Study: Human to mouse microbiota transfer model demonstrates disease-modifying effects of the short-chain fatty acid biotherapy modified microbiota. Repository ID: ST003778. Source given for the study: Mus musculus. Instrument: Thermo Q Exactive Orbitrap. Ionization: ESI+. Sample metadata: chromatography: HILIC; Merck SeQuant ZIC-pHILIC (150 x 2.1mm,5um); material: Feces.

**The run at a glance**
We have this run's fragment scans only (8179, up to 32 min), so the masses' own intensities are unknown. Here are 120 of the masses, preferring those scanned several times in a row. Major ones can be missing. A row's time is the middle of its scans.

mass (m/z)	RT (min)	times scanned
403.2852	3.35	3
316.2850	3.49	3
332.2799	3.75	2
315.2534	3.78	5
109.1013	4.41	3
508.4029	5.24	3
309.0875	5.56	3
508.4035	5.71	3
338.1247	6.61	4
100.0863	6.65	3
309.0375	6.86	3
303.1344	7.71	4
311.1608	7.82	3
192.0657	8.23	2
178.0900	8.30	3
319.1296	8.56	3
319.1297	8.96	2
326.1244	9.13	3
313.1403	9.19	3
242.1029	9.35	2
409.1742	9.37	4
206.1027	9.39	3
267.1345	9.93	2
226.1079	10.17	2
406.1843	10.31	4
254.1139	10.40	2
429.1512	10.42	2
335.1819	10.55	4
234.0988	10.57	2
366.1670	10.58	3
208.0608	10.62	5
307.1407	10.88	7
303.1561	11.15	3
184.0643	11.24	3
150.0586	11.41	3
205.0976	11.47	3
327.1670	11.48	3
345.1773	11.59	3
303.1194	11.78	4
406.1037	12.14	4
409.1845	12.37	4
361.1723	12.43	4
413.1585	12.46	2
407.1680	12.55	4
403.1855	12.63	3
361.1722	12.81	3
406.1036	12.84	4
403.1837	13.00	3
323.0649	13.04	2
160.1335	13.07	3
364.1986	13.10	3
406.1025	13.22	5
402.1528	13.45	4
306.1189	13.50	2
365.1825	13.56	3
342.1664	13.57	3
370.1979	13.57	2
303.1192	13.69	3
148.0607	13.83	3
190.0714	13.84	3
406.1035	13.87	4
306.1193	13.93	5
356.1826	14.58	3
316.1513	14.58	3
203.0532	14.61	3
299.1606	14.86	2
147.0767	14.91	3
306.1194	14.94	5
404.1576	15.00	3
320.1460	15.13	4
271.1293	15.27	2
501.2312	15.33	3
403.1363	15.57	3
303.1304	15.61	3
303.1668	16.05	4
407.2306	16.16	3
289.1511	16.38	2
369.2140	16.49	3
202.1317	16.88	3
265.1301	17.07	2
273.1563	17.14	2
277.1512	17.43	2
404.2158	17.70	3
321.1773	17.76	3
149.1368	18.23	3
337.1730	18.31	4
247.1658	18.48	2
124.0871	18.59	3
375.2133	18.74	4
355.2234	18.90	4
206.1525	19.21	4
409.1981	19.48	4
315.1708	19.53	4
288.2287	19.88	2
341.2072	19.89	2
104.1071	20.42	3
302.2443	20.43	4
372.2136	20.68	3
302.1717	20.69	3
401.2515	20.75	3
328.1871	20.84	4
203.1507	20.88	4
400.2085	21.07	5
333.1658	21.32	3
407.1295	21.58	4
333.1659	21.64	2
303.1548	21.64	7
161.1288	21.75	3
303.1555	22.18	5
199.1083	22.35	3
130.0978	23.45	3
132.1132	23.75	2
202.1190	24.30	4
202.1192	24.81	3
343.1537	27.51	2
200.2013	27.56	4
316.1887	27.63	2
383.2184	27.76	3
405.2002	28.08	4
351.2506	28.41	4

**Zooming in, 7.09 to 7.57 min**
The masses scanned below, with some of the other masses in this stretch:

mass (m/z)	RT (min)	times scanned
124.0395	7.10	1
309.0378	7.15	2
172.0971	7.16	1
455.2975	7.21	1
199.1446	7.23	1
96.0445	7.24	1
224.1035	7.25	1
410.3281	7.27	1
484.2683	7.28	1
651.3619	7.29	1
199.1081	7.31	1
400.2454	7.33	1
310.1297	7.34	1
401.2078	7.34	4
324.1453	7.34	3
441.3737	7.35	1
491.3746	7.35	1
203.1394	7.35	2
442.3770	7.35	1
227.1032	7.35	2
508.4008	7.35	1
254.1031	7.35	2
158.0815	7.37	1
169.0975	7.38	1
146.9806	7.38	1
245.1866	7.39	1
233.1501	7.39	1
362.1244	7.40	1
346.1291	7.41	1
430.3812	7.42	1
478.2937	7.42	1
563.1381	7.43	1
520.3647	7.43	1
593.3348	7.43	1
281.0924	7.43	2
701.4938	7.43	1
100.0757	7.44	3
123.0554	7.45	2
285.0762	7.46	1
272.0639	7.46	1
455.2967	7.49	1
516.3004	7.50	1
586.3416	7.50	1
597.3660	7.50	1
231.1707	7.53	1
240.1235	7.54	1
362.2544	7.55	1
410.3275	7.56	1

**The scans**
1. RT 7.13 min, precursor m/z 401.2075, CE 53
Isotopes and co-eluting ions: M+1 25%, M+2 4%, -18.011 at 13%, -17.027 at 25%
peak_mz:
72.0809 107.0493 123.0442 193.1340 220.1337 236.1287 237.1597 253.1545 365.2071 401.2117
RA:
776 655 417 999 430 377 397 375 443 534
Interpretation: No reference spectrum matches. Ranked ion formulas (unconfirmed): C22H29N2O5+ 0.80. The first would be C22H28N2O5 as [M+H]+. Assuming C22H29N2O5+: fragments: 253.1545 C13H21N2O3+, 237.1597 C13H21N2O2+, 236.1287 C13H18NO3+, 220.1337 C13H18NO2+, 193.1340 C11H17N2O+, 123.0442 C7H7O2+, 107.0493 C7H7O+, 72.0809 C4H10N+.

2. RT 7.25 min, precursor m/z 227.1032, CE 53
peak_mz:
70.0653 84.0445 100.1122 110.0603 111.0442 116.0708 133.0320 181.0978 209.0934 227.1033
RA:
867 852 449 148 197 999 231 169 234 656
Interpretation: Likely formula C10H14N2O4 ([M+H]+, ion C10H15N2O4+). Confidence 0.84. Likely class: Carboxylic acids and derivatives. The spectrum may be mixed.
Peaks:
227.1033 = C10H15N2O4+ (precursor)
209.0934 = C10H13N2O3+ (loss of H2O)
181.0978 = C9H13N2O2+ (loss of CH2O2)
116.0708 = C5H10NO2+
111.0442 = C6H7O2+
110.0603 = C6H8NO+
84.0445 = C4H6NO+
70.0653 = C4H8N+

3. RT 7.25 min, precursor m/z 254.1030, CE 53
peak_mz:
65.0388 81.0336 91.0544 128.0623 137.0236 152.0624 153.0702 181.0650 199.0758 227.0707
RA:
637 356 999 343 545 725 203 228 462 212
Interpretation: Best ion formula, uncertain: C12H16NO5+. The call may need more than this one scan. Confidence 0.67. The spectrum may be mixed.
Peaks:
137.0236 = C7H5O3+
128.0623 = C10H8+•
91.0544 = C7H7+
81.0336 = C5H5O+
65.0388 = C5H5+

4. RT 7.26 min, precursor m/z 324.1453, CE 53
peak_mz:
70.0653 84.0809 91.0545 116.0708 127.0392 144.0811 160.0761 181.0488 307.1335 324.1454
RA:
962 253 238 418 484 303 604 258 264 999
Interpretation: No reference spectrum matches. Ranked ion formulas (unconfirmed): C16H22NO6+ 0.84. The first would be C16H21NO6 as [M+H]+. Assuming C16H22NO6+: peaks explained: 160.0761 C10H10NO+, 144.0811 C10H10N+, 127.0392 C6H7O3+, 116.0708 C5H10NO2+, 91.0545 C7H7+, 84.0809 C5H10N+, 70.0653 C4H8N+. Mass differences fit C6H12O6 to 144.0811. The spectrum may be mixed.

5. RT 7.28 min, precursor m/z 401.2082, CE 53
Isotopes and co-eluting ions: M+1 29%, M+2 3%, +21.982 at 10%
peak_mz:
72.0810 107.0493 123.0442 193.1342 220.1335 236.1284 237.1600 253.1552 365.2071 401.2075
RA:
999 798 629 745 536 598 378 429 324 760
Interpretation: Likely formula C22H28N2O5 ([M+H]+, ion C22H29N2O5+). Confidence 0.91.
Chance of each structure for C22H28N2O5 [M+H]+:
O=C(CCc1ccc(O)cc1)NCCCCNC(=O)CCc1ccc(O)c(O)c1 (in silico) 22%
none of these 78%
Peaks:
401.2075 = C22H29N2O5+ (precursor)
253.1552 = C13H21N2O3+
237.1600 = C13H21N2O2+
236.1284 = C13H18NO3+
220.1335 = C13H18NO2+
193.1342 = C11H17N2O+
123.0442 = C7H7O2+
107.0493 = C7H7O+
72.0810 = C4H10N+

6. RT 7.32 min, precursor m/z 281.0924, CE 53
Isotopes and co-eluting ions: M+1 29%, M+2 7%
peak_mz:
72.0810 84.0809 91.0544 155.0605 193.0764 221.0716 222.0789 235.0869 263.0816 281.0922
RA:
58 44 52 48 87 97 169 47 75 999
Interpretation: Likely formula C16H12N2O3 ([M+H]+, ion C16H13N2O3+). Confidence 0.76.
Peaks:
281.0922 = C16H13N2O3+ (precursor)
263.0816 = C16H11N2O2+ (loss of H2O)
235.0869 = C15H11N2O+ (loss of CH2O2)
222.0789 = C14H10N2O+•
221.0716 = C14H9N2O+ (loss of C2H4O2)
193.0764 = C13H9N2+ (loss of C3H4O3)
155.0605 = C10H7N2+
91.0544 = C7H7+

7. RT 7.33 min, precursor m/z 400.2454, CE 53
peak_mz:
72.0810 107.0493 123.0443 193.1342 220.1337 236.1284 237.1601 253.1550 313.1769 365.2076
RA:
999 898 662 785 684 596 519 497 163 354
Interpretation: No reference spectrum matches. Ranked ion formulas (unconfirmed): C19H34N3O6+ 0.44. Mass differences fit H2O + NH3 to 365.2076. Low-mass fragments fit 123.0443 C7H7O2+, 107.0493 C7H7O+, 72.0810 C4H10N+. The spectrum may be mixed.

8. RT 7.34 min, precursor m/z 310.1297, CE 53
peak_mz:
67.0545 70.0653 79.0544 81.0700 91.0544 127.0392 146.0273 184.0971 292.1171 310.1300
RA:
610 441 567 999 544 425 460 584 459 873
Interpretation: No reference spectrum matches. Ranked ion formulas (unconfirmed): C15H20NO6+ 0.61. The first would be C15H19NO6 as [M+H]+. Assuming C15H20NO6+: peaks explained: 184.0971 C9H14NO3+, 127.0392 C6H7O3+, 91.0544 C7H7+, 81.0700 C6H9+, 79.0544 C6H7+, 70.0653 C4H8N+, 67.0545 C5H7+. The spectrum may be mixed.

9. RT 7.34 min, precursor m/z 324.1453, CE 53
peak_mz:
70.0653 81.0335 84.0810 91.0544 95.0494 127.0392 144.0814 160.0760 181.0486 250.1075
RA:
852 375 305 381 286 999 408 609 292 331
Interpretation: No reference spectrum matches. Ranked ion formulas (unconfirmed): C16H22NO6+ 0.59. Assuming C16H22NO6+: fragments: 250.1075 C13H16NO4+, 160.0760 C10H10NO+, 127.0392 C6H7O3+, 95.0494 C6H7O+, 91.0544 C7H7+, 81.0335 C5H5O+. Mass differences fit C6H12O6 to 144.0814. The spectrum may be mixed.

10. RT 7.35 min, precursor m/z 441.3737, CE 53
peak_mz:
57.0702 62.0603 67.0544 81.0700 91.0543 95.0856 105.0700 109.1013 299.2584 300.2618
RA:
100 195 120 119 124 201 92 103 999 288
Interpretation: Best ion formula, uncertain: C30H49O2+. Much of the strong signal is not assigned to this ion. The spectrum may be mixed.

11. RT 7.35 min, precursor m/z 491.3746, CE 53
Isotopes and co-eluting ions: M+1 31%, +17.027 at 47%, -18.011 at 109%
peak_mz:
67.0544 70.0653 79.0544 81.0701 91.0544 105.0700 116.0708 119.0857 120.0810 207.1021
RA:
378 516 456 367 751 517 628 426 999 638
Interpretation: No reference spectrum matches. No formula scored well. Low-mass fragments fit 120.0810 C8H10N+, 119.0857 C9H11+, 116.0708 C5H10NO2+, 105.0700 C8H9+, 91.0544 C7H7+, 81.0701 C6H9+, 79.0544 C6H7+, 70.0653 C4H8N+, 67.0544 C5H7+. Often a marker: 120.0810 (phenylalanine immonium), 91.0544 (benzyl or tropylium), 70.0653 (proline immonium); isomers are possible.

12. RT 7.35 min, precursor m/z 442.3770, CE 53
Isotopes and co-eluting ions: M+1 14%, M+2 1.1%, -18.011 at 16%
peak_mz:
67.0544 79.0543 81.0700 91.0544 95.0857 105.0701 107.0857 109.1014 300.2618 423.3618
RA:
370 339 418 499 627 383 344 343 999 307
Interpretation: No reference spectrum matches. No formula scored well. Low-mass fragments fit 109.1014 C8H13+, 107.0857 C8H11+, 105.0701 C8H9+, 95.0857 C7H11+, 91.0544 C7H7+, 81.0700 C6H9+, 79.0543 C6H7+, 67.0544 C5H7+. Often a marker: 91.0544 (benzyl or tropylium); isomers are possible.

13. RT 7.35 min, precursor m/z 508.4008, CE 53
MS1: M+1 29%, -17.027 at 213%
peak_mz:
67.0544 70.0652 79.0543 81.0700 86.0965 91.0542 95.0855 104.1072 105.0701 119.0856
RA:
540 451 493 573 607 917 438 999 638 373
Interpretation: The ion is best explained as C30H54NO5+.
Peaks:
119.0856 = C9H11+
105.0701 = C8H9+
95.0855 = C7H11+
91.0542 = C7H7+
81.0700 = C6H9+
79.0543 = C6H7+
67.0544 = C5H7+

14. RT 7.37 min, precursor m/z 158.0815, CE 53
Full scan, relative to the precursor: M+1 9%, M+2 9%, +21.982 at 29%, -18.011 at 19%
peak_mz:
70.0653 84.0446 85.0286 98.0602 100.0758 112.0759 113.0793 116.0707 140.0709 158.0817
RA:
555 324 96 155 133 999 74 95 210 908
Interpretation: Composition C7H12NO3+; not identified further. Confidence 1.00.
Peaks:
158.0817 = C7H12NO3+ (precursor)
140.0709 = C7H10NO2+ (loss of H2O)
116.0707 = C5H10NO2+ (loss of C2H2O)
112.0759 = C6H10NO+ (loss of CH2O2)
100.0758 = C5H10NO+ (loss of C2H2O2)
98.0602 = C5H8NO+ (loss of C2H4O2)
85.0286 = C4H5O2+ (loss of C3H7NO)
84.0446 = C4H6NO+ (loss of C3H6O2)
70.0653 = C4H8N+ (loss of C3H4O3)

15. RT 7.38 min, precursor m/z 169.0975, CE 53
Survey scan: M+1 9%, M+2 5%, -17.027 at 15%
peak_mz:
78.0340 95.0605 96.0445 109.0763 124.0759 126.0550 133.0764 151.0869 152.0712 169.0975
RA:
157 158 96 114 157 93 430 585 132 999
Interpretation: Likely formula C8H12N2O2 ([M+H]+, ion C8H13N2O2+). Confidence 0.93.
Chance of each structure for C8H12N2O2 [M+H]+:
2-[5-(2-hydroxyethyl)pyrazin-2-yl]ethanol, OCCc1cnc(CCO)cn1 26%
none of these 74%
Peaks:
169.0975 = C8H13N2O2+ (precursor)
152.0712 = C8H10NO2+ (loss of NH3)
151.0869 = C8H11N2O+ (loss of H2O)
133.0764 = C8H9N2+ (loss of 2 H2O)
126.0550 = C6H8NO2+ (loss of C2H5N)
124.0759 = C7H10NO+ (loss of CH3NO)
109.0763 = C6H9N2+ (loss of C2H4O2)
96.0445 = C5H6NO+ (loss of C3H7NO)
95.0605 = C5H7N2+ (loss of C3H6O2)
78.0340 = C5H4N+ (loss of C3H9NO2)

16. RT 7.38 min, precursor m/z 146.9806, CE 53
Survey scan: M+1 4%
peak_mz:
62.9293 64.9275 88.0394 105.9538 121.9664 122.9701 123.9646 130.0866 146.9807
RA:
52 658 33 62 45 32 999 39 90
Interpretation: Likely inorganic or metal-containing ion. Confidence 0.80.

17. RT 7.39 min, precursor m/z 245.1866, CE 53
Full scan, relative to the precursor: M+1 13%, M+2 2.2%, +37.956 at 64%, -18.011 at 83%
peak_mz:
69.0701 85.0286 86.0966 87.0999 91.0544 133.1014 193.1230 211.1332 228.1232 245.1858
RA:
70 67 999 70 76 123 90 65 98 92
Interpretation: Likely formula C12H24N2O3 ([M+H]+, ion C12H25N2O3+). Confidence 0.81. Likely class: Carboxylic acids and derivatives.
Peaks:
245.1858 = C12H25N2O3+ (precursor)
133.1014 = C10H13+
91.0544 = C7H7+
86.0966 = C5H12N+
85.0286 = C4H5O2+
69.0701 = C5H9+

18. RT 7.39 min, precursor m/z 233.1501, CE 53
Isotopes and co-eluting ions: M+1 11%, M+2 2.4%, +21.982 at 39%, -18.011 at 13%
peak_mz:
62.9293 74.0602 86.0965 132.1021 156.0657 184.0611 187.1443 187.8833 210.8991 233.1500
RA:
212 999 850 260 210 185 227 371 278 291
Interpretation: Composition C10H21N2O4+; not identified further. Confidence 0.99. Likely class: Carboxylic acids and derivatives.
Peaks:
233.1500 = C10H21N2O4+ (precursor)
187.1443 = C9H19N2O2+ (loss of CH2O2)
156.0657 = C7H10NO3+
132.1021 = C6H14NO2+
86.0965 = C5H12N+
74.0602 = C3H8NO+

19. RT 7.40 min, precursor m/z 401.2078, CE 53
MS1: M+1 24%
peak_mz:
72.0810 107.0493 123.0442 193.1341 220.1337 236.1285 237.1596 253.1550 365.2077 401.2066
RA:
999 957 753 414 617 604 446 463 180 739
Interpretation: Likely formula C22H28N2O5 ([M+H]+, ion C22H29N2O5+). Confidence 0.91.
Chance of each structure for C22H28N2O5 [M+H]+:
O=C(CCc1ccc(O)cc1)NCCCCNC(=O)CCc1ccc(O)c(O)c1 (in silico) 22%
none of these 78%
Peaks:
401.2066 = C22H29N2O5+ (precursor)
253.1550 = C13H21N2O3+
237.1596 = C13H21N2O2+
236.1285 = C13H18NO3+
220.1337 = C13H18NO2+
193.1341 = C11H17N2O+
123.0442 = C7H7O2+
107.0493 = C7H7O+
72.0810 = C4H10N+

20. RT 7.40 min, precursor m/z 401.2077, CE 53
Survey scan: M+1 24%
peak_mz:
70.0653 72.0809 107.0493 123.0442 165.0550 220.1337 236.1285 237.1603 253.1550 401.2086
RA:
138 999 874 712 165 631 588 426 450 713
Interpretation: Likely formula C22H28N2O5 ([M+H]+, ion C22H29N2O5+). Confidence 0.91.
Chance of each structure for C22H28N2O5 [M+H]+:
O=C(CCc1ccc(O)cc1)NCCCCNC(=O)CCc1ccc(O)c(O)c1 (in silico) 22%
none of these 78%
Peaks:
401.2086 = C22H29N2O5+ (precursor)
253.1550 = C13H21N2O3+
237.1603 = C13H21N2O2+
236.1285 = C13H18NO3+
220.1337 = C13H18NO2+
165.0550 = C9H9O3+
123.0442 = C7H7O2+
107.0493 = C7H7O+
72.0809 = C4H10N+
70.0653 = C4H8N+

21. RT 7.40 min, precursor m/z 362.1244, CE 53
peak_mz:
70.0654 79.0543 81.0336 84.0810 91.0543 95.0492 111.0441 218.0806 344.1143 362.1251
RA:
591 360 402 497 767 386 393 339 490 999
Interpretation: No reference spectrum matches. No formula scored well. Mass differences fit H2O to 344.1143. Low-mass fragments fit 111.0441 C6H7O2+, 95.0492 C6H7O+, 91.0543 C7H7+, 84.0810 C5H10N+, 81.0336 C5H5O+, 79.0543 C6H7+, 70.0654 C4H8N+. Often a marker: 91.0543 (benzyl or tropylium), 84.0810 (lysine or pipecolate immonium), 70.0654 (proline immonium); isomers are possible. The spectrum may be mixed.

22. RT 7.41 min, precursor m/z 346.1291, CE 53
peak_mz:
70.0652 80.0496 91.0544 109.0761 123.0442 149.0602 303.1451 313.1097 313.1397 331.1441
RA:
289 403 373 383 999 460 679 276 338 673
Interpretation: Best ion formula, uncertain: C18H20NO6+. Confidence 0.59. The spectrum may be mixed.
Peaks:
149.0602 = C9H9O2+
123.0442 = C7H7O2+
91.0544 = C7H7+
80.0496 = C5H6N+
70.0652 = C4H8N+

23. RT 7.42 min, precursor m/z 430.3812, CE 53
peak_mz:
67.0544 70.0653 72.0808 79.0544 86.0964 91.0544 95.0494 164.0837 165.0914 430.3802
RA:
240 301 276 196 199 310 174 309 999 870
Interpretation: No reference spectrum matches. Ranked ion formulas (unconfirmed): C25H53NO2P+ 0.27. Low-mass fragments fit 165.0914 C10H13O2+, 95.0494 C6H7O+, 91.0544 C7H7+, 86.0964 C5H12N+, 79.0544 C6H7+, 72.0808 C4H10N+, 70.0653 C4H8N+, 67.0544 C5H7+. Often a marker: 91.0544 (benzyl or tropylium), 86.0964 (leucine or isoleucine immonium), 70.0653 (proline immonium); isomers are possible. The spectrum may be mixed.

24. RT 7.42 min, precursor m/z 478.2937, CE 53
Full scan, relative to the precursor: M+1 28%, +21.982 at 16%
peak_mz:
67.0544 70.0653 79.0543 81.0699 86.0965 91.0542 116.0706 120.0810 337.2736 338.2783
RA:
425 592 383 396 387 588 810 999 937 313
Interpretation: Tentatively the lipid LPE 18:2 (C23H44NO7P, [M+H]+). The call may need more than this one scan. Confidence 0.60.
Peaks:
337.2736 = C21H37O3+
120.0810 = C8H10N+
116.0706 = C5H10NO2+
91.0542 = C7H7+
86.0965 = C5H12N+
81.0699 = C6H9+
79.0543 = C6H7+
70.0653 = C4H8N+
67.0544 = C5H7+

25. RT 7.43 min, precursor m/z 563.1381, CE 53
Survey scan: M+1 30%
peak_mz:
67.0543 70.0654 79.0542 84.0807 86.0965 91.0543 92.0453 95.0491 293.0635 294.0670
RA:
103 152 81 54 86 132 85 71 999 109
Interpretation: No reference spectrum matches. No formula scored well. Low-mass fragments fit 95.0491 C6H7O+, 91.0543 C7H7+, 86.0965 C5H12N+, 84.0807 C5H10N+, 79.0542 C6H7+, 70.0654 C4H8N+, 67.0543 C5H7+. Often a marker: 70.0654 (proline immonium); isomers are possible.

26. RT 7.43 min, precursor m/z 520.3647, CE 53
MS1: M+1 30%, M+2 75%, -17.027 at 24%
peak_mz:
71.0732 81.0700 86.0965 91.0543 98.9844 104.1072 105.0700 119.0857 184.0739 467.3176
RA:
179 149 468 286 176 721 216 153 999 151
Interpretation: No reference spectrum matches. Ranked ion formulas (unconfirmed): C30H50NO6+ 0.82. Assuming C30H50NO6+: assigned product ions: 467.3176 C30H43O4+, 119.0857 C9H11+, 105.0700 C8H9+, 91.0543 C7H7+, 81.0700 C6H9+.

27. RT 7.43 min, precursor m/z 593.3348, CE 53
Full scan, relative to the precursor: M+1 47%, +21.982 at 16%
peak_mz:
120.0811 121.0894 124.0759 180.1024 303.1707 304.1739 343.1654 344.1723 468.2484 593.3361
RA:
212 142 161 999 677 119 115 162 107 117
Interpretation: Tentatively Urobilinogen, CCC1=C(C)C(Cc2[nH]c(Cc3[nH]c(CC4NC(=O)C(C)=C4CC)c(C)c3CCC(=O)O)c(CCC(=O)O)c2C)NC1=O or a related isomer (C33H44N4O6, [M+H]+). Confidence 0.51. Likely class: Tetrapyrroles and derivatives.
Chance of each structure for C33H44N4O6 [M+H]+:
Urobilinogen, CCC1=C(C)C(Cc2[nH]c(Cc3[nH]c(CC4NC(=O)C(C)=C4CC)c(C)c3CCC(=O)O)c(CCC(=O)O)c2C)NC1=O 39%
CCC1=C(C)C(Cc2[nH]c(Cc3[nH]c(CC4NC(=O)C(CC)=C4C)c(C)c3CCC(=O)O)c(CCC(=O)O)c2C)NC1=O 6%
none of these 55%
Peaks:
593.3361 = C33H45N4O6+ (precursor)
343.1654 = C19H23N2O4+
303.1707 = C17H23N2O3+
180.1024 = C10H14NO2+
124.0759 = C7H10NO+
121.0894 = C8H11N+•
120.0811 = C8H10N+

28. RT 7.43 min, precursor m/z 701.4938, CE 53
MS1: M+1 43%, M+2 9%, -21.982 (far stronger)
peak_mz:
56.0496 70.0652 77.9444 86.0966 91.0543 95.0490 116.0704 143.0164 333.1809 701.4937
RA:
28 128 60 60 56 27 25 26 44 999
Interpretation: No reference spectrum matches. No formula scored well. Low-mass fragments fit 116.0704 C5H10NO2+, 95.0490 C6H7O+, 91.0543 C7H7+, 86.0966 C5H12N+, 70.0652 C4H8N+, 56.0496 C3H6N+. Often a marker: 91.0543 (benzyl or tropylium), 86.0966 (leucine or isoleucine immonium), 70.0652 (proline immonium); isomers are possible.

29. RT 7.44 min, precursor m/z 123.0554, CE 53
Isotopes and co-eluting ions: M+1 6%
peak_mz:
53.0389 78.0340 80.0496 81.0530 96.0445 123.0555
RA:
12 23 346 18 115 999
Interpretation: C6H6N2O, seen as [M+H]+. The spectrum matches Nicotinamide, NC(=O)c1cccnc1 (MSI level 2). The isomer Isonicotinamide (NC(=O)c1ccncc1) fits about as well. Class: Pyridines and derivatives.
Peaks:
123.0555 = C6H7N2O+ (precursor)
96.0445 = C5H6NO+ (loss of HCN)
80.0496 = C5H6N+ (loss of HNCO)
78.0340 = C5H4N+ (loss of CH3NO)
53.0389 = C4H5+ (loss of C2H2N2O)

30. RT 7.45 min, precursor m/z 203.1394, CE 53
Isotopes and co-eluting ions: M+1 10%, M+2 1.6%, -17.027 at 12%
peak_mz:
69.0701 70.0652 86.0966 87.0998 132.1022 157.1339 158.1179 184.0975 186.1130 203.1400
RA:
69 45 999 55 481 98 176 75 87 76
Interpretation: Likely formula C9H18N2O3 ([M+H]+, ion C9H19N2O3+). Confidence 0.90.
Chance of each structure for C9H18N2O3 [M+H]+:
Ala-Leu, CC(C)CC(NC(=O)C(C)N)C(=O)O 7%
2-(3-aminopropanoylamino)-3-methylpentanoic acid, CCC(C)C(NC(=O)CCN)C(=O)O 5%
Ala-Ile, CCC(C)C(NC(=O)C(C)N)C(=O)O 4%
none of these 84%
Peaks:
203.1400 = C9H19N2O3+ (precursor)
186.1130 = C9H16NO3+ (loss of NH3)
158.1179 = C8H16NO2+ (loss of CH3NO)
157.1339 = C8H17N2O+ (loss of CH2O2)
132.1022 = C6H14NO2+ (loss of C3H5NO)
86.0966 = C5H12N+
70.0652 = C4H8N+
69.0701 = C5H9+

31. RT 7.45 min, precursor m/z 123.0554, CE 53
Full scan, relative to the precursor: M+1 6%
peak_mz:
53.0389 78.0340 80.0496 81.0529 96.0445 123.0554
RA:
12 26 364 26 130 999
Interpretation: [M+H]+ of Nicotinamide (C6H6N2O); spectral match. NC(=O)c1cccnc1 Ambiguous: Isonicotinamide (NC(=O)c1ccncc1) fits too.
Peaks:
123.0554 = C6H7N2O+ (precursor)
96.0445 = C5H6NO+ (loss of HCN)
80.0496 = C5H6N+ (loss of HNCO)
78.0340 = C5H4N+ (loss of CH3NO)
53.0389 = C4H5+ (loss of C2H2N2O)

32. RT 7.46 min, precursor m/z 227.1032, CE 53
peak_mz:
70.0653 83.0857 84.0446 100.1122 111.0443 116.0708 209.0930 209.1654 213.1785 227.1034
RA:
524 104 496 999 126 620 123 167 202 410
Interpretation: Likely formula C10H14N2O4 ([M+H]+, ion C10H15N2O4+). Confidence 0.82. Likely class: Carboxylic acids and derivatives. The spectrum may be mixed.
Peaks:
227.1034 = C10H15N2O4+ (precursor)
209.0930 = C10H13N2O3+ (loss of H2O)
116.0708 = C5H10NO2+
111.0443 = C6H7O2+
84.0446 = C4H6NO+
83.0857 = C6H11+
70.0653 = C4H8N+

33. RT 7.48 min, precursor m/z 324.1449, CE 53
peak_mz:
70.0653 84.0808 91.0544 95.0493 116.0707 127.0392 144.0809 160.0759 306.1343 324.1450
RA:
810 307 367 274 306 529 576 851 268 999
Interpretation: Best ion formula, uncertain: C16H22NO6+. Another ion of the same compound would help confirm this. Confidence 0.76. The spectrum may be mixed.
Peaks:
324.1450 = C16H22NO6+ (precursor)
306.1343 = C16H20NO5+ (loss of H2O)
160.0759 = C10H10NO+
144.0809 = C10H10N+
127.0392 = C6H7O3+
116.0707 = C5H10NO2+
95.0493 = C6H7O+
91.0544 = C7H7+
84.0808 = C5H10N+
70.0653 = C4H8N+

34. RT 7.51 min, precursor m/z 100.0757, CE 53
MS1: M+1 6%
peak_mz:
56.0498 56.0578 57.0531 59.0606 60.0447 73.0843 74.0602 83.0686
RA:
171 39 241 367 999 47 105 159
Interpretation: Composition C5H10NO+; not identified further. Confidence 0.99.
Peaks:
74.0602 = C3H8NO+ (loss of C2H2)
60.0447 = C2H6NO+ (loss of C3H4)
56.0498 = C3H6N+ (loss of C2H4O)

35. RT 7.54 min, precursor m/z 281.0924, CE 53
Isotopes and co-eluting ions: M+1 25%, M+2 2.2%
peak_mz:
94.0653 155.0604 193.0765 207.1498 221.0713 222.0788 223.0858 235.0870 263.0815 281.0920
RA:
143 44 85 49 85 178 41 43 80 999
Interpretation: Likely formula C16H12N2O3 ([M+H]+, ion C16H13N2O3+). Confidence 0.75.
Peaks:
281.0920 = C16H13N2O3+ (precursor)
263.0815 = C16H11N2O2+ (loss of H2O)
235.0870 = C15H11N2O+ (loss of CH2O2)
222.0788 = C14H10N2O+•
221.0713 = C14H9N2O+ (loss of C2H4O2)
193.0765 = C13H9N2+ (loss of C3H4O3)
155.0604 = C10H7N2+
94.0653 = C6H8N+

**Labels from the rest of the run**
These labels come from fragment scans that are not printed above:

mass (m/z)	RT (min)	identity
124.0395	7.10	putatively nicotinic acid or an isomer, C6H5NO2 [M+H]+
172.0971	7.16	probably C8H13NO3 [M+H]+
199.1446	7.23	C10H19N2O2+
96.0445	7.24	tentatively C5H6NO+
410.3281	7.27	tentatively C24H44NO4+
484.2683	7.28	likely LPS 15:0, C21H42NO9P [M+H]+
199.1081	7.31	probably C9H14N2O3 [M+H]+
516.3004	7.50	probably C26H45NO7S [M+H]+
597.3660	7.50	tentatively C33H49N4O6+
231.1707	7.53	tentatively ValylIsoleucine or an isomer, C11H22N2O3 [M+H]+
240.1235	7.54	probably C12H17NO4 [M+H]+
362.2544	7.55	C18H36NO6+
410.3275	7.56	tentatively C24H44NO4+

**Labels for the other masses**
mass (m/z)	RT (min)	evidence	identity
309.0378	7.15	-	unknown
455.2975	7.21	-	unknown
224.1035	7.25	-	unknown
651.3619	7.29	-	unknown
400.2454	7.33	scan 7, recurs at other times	unknown (perhaps background, or a peak's tail)
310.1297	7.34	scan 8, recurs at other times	unknown (perhaps background, or a peak's tail)
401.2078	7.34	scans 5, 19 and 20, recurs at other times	probably C22H28N2O5 [M+H]+ (perhaps background, or a peak's tail)
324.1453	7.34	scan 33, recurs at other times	tentatively C16H22NO6+ (the spectrum may be mixed) (perhaps background, or a peak's tail)
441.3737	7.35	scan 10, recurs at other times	tentatively C30H49O2+ (the spectrum may be mixed) (perhaps background, or a peak's tail)
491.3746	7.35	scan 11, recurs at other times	unknown (perhaps background, or a peak's tail)
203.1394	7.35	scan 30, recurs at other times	probably C9H18N2O3 [M+H]+ (perhaps background, or a peak's tail)
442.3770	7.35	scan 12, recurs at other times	unknown (perhaps background, or a peak's tail)
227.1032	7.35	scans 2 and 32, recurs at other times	probably C10H14N2O4 [M+H]+ (the spectrum may be mixed) (perhaps background, or a peak's tail)
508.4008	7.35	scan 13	C30H54NO5+
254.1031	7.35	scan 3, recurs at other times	tentatively C12H16NO5+ (the spectrum may be mixed) (perhaps background, or a peak's tail)
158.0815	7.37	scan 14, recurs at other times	C7H12NO3+ (perhaps background, or a peak's tail)
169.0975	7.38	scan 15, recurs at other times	probably C8H12N2O2 [M+H]+ (perhaps background, or a peak's tail)
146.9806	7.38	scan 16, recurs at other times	probably an inorganic or metal-containing ion (perhaps background, or a peak's tail)
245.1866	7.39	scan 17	probably C12H24N2O3 [M+H]+
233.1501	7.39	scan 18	C10H21N2O4+
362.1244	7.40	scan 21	unknown
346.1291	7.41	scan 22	tentatively C18H20NO6+ (the spectrum may be mixed)
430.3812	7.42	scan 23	unknown
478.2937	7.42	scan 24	tentatively LPE 18:2, C23H44NO7P [M+H]+
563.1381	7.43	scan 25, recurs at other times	unknown (perhaps background, or a peak's tail)
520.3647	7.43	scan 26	unknown
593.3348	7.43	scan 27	tentatively Urobilinogen or an isomer, C33H44N4O6 [M+H]+
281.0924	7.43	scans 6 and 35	probably C16H12N2O3 [M+H]+
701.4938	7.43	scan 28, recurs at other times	unknown (perhaps background, or a peak's tail)
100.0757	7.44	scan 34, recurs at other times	C5H10NO+ (perhaps background, or a peak's tail)
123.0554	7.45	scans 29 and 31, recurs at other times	putatively Nicotinamide or an isomer, C6H6N2O [M+H]+ (perhaps background, or a peak's tail)
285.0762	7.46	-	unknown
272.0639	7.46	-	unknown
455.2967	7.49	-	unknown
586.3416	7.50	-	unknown